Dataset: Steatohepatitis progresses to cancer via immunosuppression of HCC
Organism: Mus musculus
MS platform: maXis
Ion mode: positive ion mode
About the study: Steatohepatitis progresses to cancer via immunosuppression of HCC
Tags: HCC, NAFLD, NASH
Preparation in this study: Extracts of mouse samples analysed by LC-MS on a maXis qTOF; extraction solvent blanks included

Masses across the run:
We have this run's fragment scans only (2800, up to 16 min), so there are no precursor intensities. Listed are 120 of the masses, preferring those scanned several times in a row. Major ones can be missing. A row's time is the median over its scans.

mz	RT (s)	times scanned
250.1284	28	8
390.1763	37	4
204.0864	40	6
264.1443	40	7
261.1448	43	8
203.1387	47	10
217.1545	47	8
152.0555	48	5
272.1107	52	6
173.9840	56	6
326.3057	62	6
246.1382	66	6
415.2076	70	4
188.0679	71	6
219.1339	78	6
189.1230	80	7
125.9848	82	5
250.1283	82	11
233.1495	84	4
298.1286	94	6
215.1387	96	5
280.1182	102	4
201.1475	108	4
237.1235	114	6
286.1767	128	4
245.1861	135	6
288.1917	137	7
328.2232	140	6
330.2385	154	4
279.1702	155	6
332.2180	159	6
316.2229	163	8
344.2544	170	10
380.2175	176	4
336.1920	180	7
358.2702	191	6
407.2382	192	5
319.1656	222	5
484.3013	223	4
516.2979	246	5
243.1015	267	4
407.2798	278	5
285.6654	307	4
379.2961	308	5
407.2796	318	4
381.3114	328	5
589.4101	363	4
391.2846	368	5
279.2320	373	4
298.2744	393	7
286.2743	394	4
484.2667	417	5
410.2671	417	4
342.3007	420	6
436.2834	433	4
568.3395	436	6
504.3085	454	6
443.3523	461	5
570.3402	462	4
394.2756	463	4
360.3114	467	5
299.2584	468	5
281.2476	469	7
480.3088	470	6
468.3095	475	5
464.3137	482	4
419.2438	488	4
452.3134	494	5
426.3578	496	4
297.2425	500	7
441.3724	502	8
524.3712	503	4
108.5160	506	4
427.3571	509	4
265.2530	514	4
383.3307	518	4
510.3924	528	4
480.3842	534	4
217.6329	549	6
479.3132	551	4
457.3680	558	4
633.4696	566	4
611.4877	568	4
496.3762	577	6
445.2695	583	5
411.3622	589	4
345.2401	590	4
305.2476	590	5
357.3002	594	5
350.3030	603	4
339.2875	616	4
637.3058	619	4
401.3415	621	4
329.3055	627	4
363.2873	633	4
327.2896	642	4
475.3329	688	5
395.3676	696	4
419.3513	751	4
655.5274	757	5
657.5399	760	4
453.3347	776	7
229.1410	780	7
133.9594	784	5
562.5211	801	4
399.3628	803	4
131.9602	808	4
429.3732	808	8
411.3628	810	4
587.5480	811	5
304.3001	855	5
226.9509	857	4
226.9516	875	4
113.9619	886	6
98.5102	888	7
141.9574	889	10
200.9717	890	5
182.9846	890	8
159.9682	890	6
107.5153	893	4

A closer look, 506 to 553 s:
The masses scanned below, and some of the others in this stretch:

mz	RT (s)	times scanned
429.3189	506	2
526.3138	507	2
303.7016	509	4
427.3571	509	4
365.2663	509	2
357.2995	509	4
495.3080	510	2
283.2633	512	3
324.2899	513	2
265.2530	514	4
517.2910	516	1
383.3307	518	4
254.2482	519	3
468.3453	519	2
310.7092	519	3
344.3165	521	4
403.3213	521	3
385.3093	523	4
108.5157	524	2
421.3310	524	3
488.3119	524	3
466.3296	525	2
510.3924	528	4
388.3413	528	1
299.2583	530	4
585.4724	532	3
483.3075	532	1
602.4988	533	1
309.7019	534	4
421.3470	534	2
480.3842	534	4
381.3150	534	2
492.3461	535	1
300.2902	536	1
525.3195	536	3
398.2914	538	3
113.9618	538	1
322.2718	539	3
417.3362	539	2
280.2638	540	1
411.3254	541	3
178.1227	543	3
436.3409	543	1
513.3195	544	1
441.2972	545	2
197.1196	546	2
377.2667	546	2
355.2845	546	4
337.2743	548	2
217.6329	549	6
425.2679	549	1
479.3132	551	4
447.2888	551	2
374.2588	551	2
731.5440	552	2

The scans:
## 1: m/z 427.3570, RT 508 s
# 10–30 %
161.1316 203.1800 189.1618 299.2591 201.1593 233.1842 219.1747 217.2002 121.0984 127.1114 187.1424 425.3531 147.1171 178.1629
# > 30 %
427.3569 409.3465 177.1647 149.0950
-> The ion is C29H47O2+.

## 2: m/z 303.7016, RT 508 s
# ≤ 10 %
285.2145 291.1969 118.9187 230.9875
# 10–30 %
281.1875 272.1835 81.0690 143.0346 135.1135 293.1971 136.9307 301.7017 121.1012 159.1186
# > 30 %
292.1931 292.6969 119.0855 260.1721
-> By mass alone: 81.0690 C6H9+. No formula scored well. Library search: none.

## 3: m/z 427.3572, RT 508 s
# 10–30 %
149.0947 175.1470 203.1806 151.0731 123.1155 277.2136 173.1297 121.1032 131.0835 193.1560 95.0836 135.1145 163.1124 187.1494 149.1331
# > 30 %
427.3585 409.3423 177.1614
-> By mass alone: 123.1155 C9H15+. No formula scored well. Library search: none.

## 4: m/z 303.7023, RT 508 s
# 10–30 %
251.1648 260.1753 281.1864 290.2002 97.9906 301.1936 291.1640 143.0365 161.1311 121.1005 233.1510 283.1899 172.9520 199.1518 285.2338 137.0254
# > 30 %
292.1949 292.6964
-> No formula scored well. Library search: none.

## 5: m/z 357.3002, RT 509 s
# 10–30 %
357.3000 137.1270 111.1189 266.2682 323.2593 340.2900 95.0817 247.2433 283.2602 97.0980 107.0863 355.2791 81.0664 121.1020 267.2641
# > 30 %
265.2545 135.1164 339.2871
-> Precursor loses H2O to 339.2871. The ion is C21H41O4+. Much of the strong signal is not assigned to this ion.

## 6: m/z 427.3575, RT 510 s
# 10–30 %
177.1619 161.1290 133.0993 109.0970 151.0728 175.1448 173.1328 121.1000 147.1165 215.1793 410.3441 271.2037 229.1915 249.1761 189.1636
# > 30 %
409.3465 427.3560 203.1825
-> The ion is C29H47O2+.

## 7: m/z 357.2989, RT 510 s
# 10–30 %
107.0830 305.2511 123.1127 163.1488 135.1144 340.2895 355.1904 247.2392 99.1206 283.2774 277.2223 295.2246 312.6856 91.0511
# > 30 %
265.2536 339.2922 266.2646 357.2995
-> Tentative composition C21H41O4+.

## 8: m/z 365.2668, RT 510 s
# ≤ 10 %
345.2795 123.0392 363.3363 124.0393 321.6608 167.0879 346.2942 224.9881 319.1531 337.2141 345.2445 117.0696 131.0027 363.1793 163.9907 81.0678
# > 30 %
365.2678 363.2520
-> By mass alone: 124.0393 C6H6NO2+, 117.0696 C9H9+. No formula scored well. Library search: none.

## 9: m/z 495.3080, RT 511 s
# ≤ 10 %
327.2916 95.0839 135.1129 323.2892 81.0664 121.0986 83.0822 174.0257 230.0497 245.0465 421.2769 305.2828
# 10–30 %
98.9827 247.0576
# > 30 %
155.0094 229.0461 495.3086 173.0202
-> Probably LPG O-18:2, C24H47O8P, as [M+H]+.

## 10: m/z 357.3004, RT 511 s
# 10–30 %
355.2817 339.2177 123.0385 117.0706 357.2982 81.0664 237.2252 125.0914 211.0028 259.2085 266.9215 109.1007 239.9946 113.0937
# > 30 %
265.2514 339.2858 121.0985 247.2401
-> Peaks explained: 265.2514 C18H33O+, 247.2401 C18H31+. Likely formula C21H40O4 ([M+H]+, ion C21H41O4+). Much of the strong signal is not assigned to this ion.

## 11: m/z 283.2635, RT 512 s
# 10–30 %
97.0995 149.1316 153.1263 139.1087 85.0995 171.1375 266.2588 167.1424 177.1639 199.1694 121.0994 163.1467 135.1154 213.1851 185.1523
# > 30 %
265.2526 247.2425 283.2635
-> Precursor loses H2O to 265.2526. By mass alone: 171.1375 C10H19O2+, 167.1424 C11H19O+. No formula scored well. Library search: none.

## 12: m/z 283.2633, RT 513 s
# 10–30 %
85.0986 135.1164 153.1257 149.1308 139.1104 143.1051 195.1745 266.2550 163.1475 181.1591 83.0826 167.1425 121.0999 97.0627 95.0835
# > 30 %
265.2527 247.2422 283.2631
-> The ion is C18H35O2+. This scan alone may not settle the call.

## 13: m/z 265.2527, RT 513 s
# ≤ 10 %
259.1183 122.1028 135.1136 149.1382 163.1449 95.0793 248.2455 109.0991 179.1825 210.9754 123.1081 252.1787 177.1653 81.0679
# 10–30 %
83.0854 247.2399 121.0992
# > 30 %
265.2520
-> Precursor loses H2O to 247.2399. The ion is C18H33O+. Possibly formed in the source.

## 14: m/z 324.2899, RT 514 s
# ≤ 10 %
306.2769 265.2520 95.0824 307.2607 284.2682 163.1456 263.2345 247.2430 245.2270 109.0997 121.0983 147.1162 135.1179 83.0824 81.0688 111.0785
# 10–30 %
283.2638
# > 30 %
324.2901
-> Precursor loses NH3 to 307.2607, H2O to 306.2769. By mass alone: 81.0688 C6H9+. No formula scored well. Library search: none.

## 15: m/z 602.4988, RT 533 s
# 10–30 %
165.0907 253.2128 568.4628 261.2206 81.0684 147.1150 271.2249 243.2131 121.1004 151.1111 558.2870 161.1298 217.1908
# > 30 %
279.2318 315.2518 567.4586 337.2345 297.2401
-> Precursor loses H2O + NH3 to 567.4586. Fragments: 567.4586 C34H63O6+, 315.2518 C18H35O4+, 297.2401 C18H33O3+, 165.0907 C10H13O2+. Likely formula C34H64O7 ([M+NH4]+, ion C34H68NO7+).

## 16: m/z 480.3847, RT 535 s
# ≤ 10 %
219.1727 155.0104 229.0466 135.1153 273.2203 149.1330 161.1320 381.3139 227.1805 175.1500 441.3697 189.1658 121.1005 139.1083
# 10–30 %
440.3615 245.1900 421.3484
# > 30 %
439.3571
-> Tentative composition C32H50NO2+. This ion alone may not settle the call.

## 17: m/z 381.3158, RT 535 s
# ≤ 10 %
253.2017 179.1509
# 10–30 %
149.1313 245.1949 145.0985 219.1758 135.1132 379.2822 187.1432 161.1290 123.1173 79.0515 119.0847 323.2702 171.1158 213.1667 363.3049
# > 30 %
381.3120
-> Tentative composition C27H41O+. This scan alone may not settle the call.

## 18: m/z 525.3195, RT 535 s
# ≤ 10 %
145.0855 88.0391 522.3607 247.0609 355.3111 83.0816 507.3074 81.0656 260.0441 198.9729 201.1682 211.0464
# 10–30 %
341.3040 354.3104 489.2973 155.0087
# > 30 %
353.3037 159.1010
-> Precursor loses 2 H2O to 489.2973. Likely formula C25H49O9P ([M+H]+, ion C25H50O9P+). Likely class: Glycerophospholipids.

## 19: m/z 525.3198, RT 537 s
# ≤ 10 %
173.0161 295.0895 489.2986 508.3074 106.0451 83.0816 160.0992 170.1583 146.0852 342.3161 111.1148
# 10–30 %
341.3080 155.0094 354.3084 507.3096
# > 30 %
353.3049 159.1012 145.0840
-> Tentative composition C25H50O9P+. This scan alone may not settle the call.

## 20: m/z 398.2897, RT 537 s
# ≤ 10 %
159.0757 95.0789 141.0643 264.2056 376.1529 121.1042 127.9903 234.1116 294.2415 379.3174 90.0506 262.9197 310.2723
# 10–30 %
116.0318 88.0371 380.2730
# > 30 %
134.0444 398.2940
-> Likely formula C22H39NO5 ([M+H]+, ion C22H40NO5+). Likely class: Carboxylic acids and derivatives.

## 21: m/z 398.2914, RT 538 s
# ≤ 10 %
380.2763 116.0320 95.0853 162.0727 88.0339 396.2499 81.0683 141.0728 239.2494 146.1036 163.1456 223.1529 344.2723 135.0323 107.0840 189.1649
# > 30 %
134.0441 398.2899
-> Likely formula C22H39NO5 ([M+H]+, ion C22H40NO5+). Likely class: Carboxylic acids and derivatives.

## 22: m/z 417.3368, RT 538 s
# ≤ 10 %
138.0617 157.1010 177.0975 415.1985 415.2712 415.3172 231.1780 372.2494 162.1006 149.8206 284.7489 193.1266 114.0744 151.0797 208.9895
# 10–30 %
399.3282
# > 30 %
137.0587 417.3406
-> By mass alone: 157.1010 C12H13+. Formula candidates: C27H45O3+ 0.73. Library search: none.

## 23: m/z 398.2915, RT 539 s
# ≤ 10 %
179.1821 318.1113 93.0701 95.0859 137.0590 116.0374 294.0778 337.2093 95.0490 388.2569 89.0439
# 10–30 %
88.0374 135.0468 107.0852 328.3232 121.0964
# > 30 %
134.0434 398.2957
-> By mass alone: 121.0964 C4H13N2O2+, 107.0852 C8H11+, 95.0490 C6H7O+. No formula scored well. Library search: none.

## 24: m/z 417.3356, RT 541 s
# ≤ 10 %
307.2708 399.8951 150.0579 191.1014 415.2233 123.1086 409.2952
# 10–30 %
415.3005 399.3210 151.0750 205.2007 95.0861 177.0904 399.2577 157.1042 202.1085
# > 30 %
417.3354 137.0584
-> Peaks explained: 177.0904 C11H13O2+, 151.0750 C9H11O2+, 137.0584 C8H9O2+. Tentative composition C27H45O3+.

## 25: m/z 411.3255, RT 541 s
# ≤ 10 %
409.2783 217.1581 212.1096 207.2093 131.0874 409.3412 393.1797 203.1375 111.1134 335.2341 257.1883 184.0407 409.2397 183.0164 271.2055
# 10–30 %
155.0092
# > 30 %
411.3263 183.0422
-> No formula scored well. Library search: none.

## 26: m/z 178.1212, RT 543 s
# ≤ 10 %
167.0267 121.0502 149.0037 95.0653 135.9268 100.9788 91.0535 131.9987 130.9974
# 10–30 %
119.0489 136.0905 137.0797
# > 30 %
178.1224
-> By mass alone: 121.0502 C5H5N4+, 91.0535 C7H7+. Possible markers: 91.0535 (benzyl or tropylium). No formula scored well. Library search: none.

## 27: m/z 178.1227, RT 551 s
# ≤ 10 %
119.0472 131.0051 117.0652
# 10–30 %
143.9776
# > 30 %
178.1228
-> Tentative composition C11H16NO+.

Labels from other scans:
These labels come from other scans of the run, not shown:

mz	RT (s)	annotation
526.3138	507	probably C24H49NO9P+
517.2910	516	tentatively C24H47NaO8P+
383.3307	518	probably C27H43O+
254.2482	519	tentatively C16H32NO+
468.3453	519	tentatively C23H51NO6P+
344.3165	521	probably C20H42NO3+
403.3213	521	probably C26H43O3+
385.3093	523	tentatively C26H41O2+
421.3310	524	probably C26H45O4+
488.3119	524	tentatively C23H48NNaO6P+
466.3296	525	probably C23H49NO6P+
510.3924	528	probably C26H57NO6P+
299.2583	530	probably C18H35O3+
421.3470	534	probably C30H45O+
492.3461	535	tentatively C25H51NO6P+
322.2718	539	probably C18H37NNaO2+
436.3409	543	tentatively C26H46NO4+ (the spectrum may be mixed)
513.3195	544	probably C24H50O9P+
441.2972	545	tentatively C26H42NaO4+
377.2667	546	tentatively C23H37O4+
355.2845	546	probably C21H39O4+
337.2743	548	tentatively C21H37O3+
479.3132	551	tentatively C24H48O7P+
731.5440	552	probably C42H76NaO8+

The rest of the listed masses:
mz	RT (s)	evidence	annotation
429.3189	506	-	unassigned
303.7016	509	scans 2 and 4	unassigned
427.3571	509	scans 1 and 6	probably C29H47O2+
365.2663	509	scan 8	unassigned
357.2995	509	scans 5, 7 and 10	probably C21H40O4 [M+H]+ (the spectrum may be mixed)
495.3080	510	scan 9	likely LPG O-18:2, C24H47O8P [M+H]+
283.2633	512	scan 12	probably C18H35O2+
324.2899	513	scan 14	unassigned
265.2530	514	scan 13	probably C18H33O+
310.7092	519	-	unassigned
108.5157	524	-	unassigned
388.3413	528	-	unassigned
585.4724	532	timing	probably [M+H]+ of the molecule that gives 602.4988 (C34H64O7)
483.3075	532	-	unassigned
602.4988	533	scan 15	probably C34H64O7 [M+NH4]+
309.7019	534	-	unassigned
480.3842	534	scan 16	tentatively C32H50NO2+
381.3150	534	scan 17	tentatively C27H41O+
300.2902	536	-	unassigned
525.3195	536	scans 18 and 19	probably C25H49O9P [M+H]+
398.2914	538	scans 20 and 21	probably C22H39NO5 [M+H]+
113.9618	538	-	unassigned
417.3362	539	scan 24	tentatively C27H45O3+
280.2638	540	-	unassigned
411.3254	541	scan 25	unassigned
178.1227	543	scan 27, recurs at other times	tentatively C11H16NO+ (perhaps background, or a peak's tail)
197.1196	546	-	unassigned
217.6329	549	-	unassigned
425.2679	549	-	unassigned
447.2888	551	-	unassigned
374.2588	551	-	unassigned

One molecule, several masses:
- At 533 s, 2 masses probably come from one molecule, C34H64O7: 602.4988 [M+NH4]+ and 585.4724 [M+H]+.